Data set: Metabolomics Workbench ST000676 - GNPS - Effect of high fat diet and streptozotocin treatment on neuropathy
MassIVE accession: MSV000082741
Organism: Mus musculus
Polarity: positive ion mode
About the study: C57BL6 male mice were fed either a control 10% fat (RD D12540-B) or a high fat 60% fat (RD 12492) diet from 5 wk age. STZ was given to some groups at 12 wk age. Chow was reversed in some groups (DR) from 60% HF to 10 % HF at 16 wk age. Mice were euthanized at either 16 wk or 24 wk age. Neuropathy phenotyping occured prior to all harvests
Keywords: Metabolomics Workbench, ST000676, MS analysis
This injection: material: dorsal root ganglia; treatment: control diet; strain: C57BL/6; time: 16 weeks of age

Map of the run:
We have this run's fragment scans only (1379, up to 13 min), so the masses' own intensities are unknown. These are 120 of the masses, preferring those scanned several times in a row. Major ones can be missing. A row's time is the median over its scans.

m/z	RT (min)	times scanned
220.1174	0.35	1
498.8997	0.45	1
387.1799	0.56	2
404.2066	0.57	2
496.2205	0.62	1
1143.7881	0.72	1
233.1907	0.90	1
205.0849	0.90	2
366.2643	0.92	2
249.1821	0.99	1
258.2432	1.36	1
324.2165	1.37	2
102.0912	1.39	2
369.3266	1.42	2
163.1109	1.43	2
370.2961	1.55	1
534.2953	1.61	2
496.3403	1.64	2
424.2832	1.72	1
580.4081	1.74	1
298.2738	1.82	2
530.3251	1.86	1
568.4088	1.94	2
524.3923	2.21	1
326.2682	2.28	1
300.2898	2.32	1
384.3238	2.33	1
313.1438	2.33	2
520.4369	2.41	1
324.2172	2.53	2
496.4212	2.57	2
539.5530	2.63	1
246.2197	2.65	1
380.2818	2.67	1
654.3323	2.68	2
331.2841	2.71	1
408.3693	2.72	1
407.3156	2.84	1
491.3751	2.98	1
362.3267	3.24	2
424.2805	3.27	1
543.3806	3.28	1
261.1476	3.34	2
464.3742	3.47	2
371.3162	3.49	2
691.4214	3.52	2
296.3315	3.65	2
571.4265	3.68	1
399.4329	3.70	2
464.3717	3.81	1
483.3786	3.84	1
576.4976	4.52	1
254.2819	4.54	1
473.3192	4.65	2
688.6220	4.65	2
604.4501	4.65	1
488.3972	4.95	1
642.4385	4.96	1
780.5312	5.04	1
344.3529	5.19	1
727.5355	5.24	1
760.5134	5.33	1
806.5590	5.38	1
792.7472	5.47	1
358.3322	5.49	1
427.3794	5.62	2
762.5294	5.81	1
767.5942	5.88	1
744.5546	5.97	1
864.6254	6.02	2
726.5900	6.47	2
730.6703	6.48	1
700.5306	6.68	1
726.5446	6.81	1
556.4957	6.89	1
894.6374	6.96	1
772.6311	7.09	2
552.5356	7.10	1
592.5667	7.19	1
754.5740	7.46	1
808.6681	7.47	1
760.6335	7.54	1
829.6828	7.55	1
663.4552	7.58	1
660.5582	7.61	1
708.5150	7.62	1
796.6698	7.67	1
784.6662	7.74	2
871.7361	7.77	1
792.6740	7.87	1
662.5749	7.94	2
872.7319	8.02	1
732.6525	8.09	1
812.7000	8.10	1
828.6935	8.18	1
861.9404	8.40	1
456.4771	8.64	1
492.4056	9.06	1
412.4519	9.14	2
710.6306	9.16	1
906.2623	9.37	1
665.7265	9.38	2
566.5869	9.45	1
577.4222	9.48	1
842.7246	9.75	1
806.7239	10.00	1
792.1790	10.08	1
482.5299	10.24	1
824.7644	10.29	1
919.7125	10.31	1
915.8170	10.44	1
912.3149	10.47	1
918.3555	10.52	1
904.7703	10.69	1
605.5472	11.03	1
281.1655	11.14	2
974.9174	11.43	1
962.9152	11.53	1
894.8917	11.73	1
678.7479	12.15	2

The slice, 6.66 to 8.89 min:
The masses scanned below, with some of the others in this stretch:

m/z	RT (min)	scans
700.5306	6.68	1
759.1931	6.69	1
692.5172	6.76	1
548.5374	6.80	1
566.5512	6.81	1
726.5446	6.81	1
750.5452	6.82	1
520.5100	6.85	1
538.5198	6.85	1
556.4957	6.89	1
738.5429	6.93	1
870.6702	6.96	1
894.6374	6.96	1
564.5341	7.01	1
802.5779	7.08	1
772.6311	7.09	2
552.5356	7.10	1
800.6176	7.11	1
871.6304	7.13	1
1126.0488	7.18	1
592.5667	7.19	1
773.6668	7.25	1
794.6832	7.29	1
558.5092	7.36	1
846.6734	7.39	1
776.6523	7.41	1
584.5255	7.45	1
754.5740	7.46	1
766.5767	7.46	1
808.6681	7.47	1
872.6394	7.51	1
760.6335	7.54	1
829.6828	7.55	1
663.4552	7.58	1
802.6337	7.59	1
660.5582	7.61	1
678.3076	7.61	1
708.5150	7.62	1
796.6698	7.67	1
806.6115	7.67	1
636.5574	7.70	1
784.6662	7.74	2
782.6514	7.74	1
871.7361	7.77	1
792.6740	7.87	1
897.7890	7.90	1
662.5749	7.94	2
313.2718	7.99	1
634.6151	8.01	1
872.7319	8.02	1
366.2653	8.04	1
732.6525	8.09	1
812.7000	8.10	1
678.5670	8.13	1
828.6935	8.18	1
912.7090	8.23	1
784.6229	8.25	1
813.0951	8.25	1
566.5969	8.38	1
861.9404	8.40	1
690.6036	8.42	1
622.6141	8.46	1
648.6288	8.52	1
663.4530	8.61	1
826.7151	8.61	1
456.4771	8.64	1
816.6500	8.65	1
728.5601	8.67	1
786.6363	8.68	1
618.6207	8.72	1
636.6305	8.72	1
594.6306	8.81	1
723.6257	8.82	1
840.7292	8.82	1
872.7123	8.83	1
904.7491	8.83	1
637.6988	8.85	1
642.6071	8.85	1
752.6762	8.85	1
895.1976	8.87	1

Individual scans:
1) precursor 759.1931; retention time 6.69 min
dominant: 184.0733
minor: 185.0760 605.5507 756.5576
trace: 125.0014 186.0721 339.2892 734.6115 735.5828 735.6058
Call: Candidate ion formulas, none certain: C31H39N2O18S+, score 0.09. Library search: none.

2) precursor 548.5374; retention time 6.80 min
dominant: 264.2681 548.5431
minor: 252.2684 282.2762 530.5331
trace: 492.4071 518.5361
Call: Best ion formula, uncertain: C36H70NO2+. Another ion of the same compound would help confirm this.
Peaks:
548.5431: C36H70NO2+ precursor
264.2681: C18H34N+
252.2684: C17H34N+

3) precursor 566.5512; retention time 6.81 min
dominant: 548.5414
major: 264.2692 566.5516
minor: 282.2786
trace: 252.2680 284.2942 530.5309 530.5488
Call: The fragments point to ceramide: Cer 18:1;O2/18:0, C36H71NO3, [M+H]+. Double-bond positions are not determined.
Peaks:
566.5516: C36H72NO3+ precursor
548.5414: C36H70NO2+
282.2786: C18H36NO+
264.2692: C18H34N+

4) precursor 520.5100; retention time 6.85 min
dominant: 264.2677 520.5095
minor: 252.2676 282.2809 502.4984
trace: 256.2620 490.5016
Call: Ion formula C34H66NO2+; adduct and structure open. Likely class: Sphingolipids.
Peaks:
520.5095: C34H66NO2+ precursor
502.4984: C34H64NO+
264.2677: C18H34N+
252.2676: C17H34N+

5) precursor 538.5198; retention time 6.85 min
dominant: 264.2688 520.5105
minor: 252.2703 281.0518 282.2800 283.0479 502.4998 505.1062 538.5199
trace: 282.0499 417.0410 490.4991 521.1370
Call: Fragments are those of a ceramide. Mass fits Cer 18:1;O2/16:0, C34H67NO3, as [M+H]+.
Peaks:
538.5199: C34H68NO3+ precursor
520.5105: C34H66NO2+
502.4998: C34H64NO+
282.2800: C18H36NO+
264.2688: C18H34N+

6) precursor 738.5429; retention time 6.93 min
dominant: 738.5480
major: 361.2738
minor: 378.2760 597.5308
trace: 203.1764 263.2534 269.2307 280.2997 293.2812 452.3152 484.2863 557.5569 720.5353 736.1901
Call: C42H77NO7P+ fits the precursor's mass; [M+H]+ of C42H76NO7P. Structure not assigned.
Peaks:
738.5480: C42H77NO7P+ precursor
720.5353: C42H75NO6P+
452.3152: C22H47NO6P+
378.2760: C19H41NO4P+
361.2738: C23H37O3+
280.2997: C19H38N+

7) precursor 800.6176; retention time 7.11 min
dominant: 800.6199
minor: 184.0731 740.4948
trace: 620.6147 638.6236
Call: C45H87NO8P+; most likely C45H86NO8P as [M+H]+. No structure assigned.
Peaks:
800.6199: C45H87NO8P+ precursor
638.6236: C44H80NO+
620.6147: C44H78N+
184.0731: C5H15NO4P+

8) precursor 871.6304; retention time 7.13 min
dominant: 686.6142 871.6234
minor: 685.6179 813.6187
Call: Tentatively the lipid PS 42:3 (C48H88NO10P, [M+H]+). The selected precursor is its M+1 isotope peak.

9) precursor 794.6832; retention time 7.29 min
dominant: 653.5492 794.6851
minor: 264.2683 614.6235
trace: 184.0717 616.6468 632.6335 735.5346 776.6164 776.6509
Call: Best ion formula, uncertain: C48H92NO7+.

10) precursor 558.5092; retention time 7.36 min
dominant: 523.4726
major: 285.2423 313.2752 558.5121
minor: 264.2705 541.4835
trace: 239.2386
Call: [M+NH4]+ of DG 14:0_16:0, C33H64O5 (rule-based lipid annotation).
Peaks:
558.5121: C33H68NO5+ precursor
541.4835: C33H65O5+
523.4726: C33H63O4+
313.2752: C19H37O3+
285.2423: C17H33O3+

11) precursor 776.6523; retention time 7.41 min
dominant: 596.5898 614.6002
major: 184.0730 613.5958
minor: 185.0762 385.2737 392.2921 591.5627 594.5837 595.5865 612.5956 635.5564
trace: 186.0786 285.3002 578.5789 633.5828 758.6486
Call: Losses from the precursor: C6H10O5 to 614.6002, C6H12O6 to 596.5898. No confident formula. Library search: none.

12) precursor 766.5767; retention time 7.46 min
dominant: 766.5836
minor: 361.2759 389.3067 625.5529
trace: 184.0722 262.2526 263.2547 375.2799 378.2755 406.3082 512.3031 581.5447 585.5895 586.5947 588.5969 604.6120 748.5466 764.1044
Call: Losses from the precursor: C2H8NO4P to 625.5529. No confident formula. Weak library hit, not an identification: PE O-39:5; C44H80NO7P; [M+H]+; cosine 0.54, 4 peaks.

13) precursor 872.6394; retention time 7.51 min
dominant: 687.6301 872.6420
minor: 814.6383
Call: Ion formula C48H91NO10P+; adduct and structure open. Likely class: Glycerophospholipids.
Peaks:
872.6420: C48H91NO10P+ precursor
687.6301: C45H83O4+

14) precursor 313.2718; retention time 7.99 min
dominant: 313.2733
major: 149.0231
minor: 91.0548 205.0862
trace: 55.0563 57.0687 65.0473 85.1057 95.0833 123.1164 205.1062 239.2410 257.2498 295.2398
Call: By mass alone: 123.1164 C9H15+, 91.0548 C7H7+. Often a marker: 91.0548 (benzyl or tropylium); isomers are possible. No confident formula. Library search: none.

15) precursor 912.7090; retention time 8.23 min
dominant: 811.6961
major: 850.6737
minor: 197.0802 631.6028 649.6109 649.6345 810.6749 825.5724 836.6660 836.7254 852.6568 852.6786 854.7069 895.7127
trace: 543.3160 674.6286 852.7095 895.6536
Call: Best ion formula, uncertain: C59H94NO6+.
Peaks:
852.6568: C57H88O5+•
850.6737: C57H88NO4+
836.6660: C57H88O4+•
811.6961: C56H91O3+
810.6749: C55H88NO3+
649.6109: C42H81O4+
631.6028: C42H79O3+
197.0802: C10H13O4+

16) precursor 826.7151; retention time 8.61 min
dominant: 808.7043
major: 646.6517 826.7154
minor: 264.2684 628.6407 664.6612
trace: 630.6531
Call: C49H96NO8+; most likely C49H95NO8 as [M+H]+. No structure assigned. Likely class: Sphingolipids.
Peaks:
826.7154: C49H96NO8+ precursor
808.7043: C49H94NO7+
664.6612: C43H86NO3+
646.6517: C43H84NO2+
628.6407: C43H82NO+
264.2684: C18H34N+

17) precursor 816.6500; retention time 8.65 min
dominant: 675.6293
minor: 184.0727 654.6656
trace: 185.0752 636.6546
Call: Precursor ion composition C46H91NO8P+; no structure assigned.
Peaks:
675.6293: C44H83O4+
184.0727: C5H15NO4P+

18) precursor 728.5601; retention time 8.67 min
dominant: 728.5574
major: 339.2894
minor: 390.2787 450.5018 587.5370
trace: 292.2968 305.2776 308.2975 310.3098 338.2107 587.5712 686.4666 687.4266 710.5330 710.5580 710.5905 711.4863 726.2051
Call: C41H79NO7P+; most likely C41H78NO7P as [M+H]+. No structure assigned. Likely class: Glycerophospholipids.
Peaks:
728.5574: C41H79NO7P+ precursor
587.5370: C39H71O3+
450.5018: C31H64N+
339.2894: C21H39O3+
310.3098: C20H40NO+

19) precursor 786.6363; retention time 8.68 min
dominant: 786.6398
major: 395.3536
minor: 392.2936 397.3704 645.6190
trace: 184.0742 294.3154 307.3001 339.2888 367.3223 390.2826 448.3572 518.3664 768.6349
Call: C45H89NO7P+; most likely C45H88NO7P as [M+H]+. No structure assigned. Likely class: Glycerophospholipids.
Peaks:
786.6398: C45H89NO7P+ precursor
645.6190: C43H81O3+
448.3572: C24H51NO4P+
397.3704: C28H47N+•
339.2888: C21H39O3+
307.3001: C21H39O+

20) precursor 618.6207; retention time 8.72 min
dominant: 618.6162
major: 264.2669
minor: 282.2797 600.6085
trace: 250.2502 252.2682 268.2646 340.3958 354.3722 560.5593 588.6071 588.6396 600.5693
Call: Ion formula C41H80NO2+; adduct and structure open. Likely class: Sphingolipids.
Peaks:
618.6162: C41H80NO2+ precursor
600.6085: C41H78NO+
588.6071: C40H78NO+
282.2797: C18H36NO+
264.2669: C18H34N+
252.2682: C17H34N+

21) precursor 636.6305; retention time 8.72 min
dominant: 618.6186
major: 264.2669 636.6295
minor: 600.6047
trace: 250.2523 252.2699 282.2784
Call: The fragments point to ceramide: Cer 18:1;O2/23:0, C41H81NO3, [M+H]+. Double-bond positions are not determined.
Peaks:
636.6295: C41H82NO3+ precursor
618.6186: C41H80NO2+
600.6047: C41H78NO+
282.2784: C18H36NO+
264.2669: C18H34N+

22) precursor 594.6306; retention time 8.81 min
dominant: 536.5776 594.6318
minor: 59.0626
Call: Likely inorganic or metal-containing ion.

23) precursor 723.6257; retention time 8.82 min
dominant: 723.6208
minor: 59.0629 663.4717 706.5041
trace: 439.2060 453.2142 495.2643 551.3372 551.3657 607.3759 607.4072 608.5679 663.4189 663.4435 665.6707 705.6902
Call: Ion formula C43H83N2O6+; adduct and structure open. Another ion of the same compound would help confirm this.

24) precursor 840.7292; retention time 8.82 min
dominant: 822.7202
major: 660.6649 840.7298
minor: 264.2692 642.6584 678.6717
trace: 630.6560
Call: C50H98NO8+; most likely C50H97NO8 as [M+H]+. No structure assigned. Likely class: Sphingolipids.
Peaks:
840.7298: C50H98NO8+ precursor
822.7202: C50H96NO7+
678.6717: C44H88NO3+
660.6649: C44H86NO2+
264.2692: C18H34N+

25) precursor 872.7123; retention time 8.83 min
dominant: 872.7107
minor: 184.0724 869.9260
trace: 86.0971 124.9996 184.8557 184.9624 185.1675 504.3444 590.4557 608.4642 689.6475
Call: phosphatidylcholine; PC 42:1; C50H98NO8P; [M+H]+.
Peaks:
872.7107: C50H99NO8P+ precursor
608.4642: C32H67NO7P+
184.0724: C5H15NO4P+
124.9996: C2H6O4P+

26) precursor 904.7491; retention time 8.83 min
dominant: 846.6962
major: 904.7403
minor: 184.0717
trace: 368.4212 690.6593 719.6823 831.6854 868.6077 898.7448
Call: Best ion formula, uncertain: C55H100NO8+. The selected precursor is its M+2 isotope peak.

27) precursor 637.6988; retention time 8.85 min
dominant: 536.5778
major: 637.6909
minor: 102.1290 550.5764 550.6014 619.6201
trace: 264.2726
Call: Likely inorganic or metal-containing ion.

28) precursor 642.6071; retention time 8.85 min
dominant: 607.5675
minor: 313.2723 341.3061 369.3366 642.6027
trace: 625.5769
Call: Best ion formula, uncertain: C39H80NO5+.
Peaks:
642.6027: C39H80NO5+ precursor
607.5675: C39H75O4+
369.3366: C23H45O3+
341.3061: C21H41O3+
313.2723: C19H37O3+

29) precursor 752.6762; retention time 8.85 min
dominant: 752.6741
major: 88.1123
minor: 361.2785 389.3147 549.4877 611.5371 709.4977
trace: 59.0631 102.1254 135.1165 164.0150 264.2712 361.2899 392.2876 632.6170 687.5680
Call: Best ion formula, uncertain: C46H90NO6+.
Peaks:
752.6741: C46H90NO6+ precursor
549.4877: C35H65O4+
361.2899: C27H37+

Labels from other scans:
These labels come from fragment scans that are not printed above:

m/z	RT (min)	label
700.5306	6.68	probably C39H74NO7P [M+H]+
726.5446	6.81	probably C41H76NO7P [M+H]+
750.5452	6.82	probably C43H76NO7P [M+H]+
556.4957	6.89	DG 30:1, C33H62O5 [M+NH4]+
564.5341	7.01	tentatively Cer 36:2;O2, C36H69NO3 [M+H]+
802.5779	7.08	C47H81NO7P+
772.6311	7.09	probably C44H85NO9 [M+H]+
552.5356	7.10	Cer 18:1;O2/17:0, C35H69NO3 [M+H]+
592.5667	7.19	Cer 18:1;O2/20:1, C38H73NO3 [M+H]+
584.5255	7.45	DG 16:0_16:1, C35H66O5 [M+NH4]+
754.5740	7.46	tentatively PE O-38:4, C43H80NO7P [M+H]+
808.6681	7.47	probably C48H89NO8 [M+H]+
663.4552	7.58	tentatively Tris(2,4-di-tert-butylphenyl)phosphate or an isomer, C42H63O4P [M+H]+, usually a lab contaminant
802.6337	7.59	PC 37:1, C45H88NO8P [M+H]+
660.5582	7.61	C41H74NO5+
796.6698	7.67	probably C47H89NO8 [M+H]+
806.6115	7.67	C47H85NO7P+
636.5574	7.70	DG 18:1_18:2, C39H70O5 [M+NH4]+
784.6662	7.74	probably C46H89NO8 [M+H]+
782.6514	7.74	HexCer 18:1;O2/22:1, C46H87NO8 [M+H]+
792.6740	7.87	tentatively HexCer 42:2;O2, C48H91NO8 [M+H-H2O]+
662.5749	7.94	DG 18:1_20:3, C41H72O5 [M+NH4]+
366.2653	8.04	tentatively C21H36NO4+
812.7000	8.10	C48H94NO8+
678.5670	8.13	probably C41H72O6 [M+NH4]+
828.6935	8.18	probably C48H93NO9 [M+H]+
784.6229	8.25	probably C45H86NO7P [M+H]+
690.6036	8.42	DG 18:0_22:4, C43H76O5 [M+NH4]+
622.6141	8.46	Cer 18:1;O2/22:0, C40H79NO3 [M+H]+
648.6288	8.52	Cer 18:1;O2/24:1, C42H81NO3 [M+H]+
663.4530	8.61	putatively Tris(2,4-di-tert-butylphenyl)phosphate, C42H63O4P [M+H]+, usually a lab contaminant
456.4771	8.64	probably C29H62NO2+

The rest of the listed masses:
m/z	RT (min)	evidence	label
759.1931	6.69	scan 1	unlabelled
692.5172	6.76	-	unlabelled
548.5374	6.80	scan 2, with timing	probably [M+H-H2O]+ of the molecule that gives 566.5512 (Cer 18:1;O2/18:0)
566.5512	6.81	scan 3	Cer 18:1;O2/18:0, C36H71NO3 [M+H]+
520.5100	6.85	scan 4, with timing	probably [M+H-H2O]+ of the molecule that gives 538.5198 (Cer 18:1;O2/16:0)
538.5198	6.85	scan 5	Cer 18:1;O2/16:0, C34H67NO3 [M+H]+
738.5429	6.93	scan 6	probably C42H76NO7P [M+H]+
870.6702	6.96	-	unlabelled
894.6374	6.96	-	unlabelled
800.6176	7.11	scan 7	probably C45H86NO8P [M+H]+
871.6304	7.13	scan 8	perhaps an isotope peak of C48H89NO10P+
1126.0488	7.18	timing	probably [2M+Na]+ of the molecule that gives 552.5356 (Cer 18:1;O2/17:0)
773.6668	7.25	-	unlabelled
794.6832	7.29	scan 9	tentatively C48H92NO7+
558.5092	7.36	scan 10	DG 14:0_16:0, C33H64O5 [M+NH4]+
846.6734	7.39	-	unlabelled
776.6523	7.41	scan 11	unlabelled
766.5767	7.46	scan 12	unlabelled
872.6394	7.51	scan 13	C48H91NO10P+
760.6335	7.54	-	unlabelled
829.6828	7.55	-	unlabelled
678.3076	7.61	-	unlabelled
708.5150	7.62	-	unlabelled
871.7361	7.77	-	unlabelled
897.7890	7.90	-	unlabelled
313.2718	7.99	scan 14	unlabelled
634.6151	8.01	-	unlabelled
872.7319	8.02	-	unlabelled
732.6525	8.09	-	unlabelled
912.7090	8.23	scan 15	tentatively C59H94NO6+
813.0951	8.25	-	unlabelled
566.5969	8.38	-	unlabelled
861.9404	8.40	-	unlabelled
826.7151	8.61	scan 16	probably C49H95NO8 [M+H]+
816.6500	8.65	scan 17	C46H91NO8P+
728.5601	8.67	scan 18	probably C41H78NO7P [M+H]+
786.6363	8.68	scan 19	probably C45H88NO7P [M+H]+
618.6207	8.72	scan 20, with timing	probably [M+H-H2O]+ of the molecule that gives 636.6305 (Cer 18:1;O2/23:0)
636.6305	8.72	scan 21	Cer 18:1;O2/23:0, C41H81NO3 [M+H]+
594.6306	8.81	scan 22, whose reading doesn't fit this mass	unlabelled
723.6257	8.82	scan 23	probably C43H83N2O6+
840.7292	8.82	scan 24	probably C50H97NO8 [M+H]+
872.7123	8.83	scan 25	PC 42:1, C50H98NO8P [M+H]+
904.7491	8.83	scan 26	perhaps an isotope peak of C55H100NO8+
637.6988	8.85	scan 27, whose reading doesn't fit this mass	unlabelled
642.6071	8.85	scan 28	tentatively C39H80NO5+
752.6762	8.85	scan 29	tentatively C46H90NO6+
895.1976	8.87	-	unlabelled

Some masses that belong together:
- At 6.81 min, 2 masses probably come from one molecule, Cer 18:1;O2/18:0 (C36H71NO3): 566.5512 [M+H]+ and 548.5374 [M+H-H2O]+.
- At 6.85 min, 2 masses probably come from one molecule, Cer 18:1;O2/16:0 (C34H67NO3): 538.5198 [M+H]+ and 520.5100 [M+H-H2O]+.
- At 7.10 min, 2 masses probably come from one molecule, Cer 18:1;O2/17:0 (C35H69NO3): 552.5356 [M+H]+ and 1126.0488 [2M+Na]+.
- At 8.72 min, 2 masses probably come from one molecule, Cer 18:1;O2/23:0 (C41H81NO3): 636.6305 [M+H]+ and 618.6207 [M+H-H2O]+.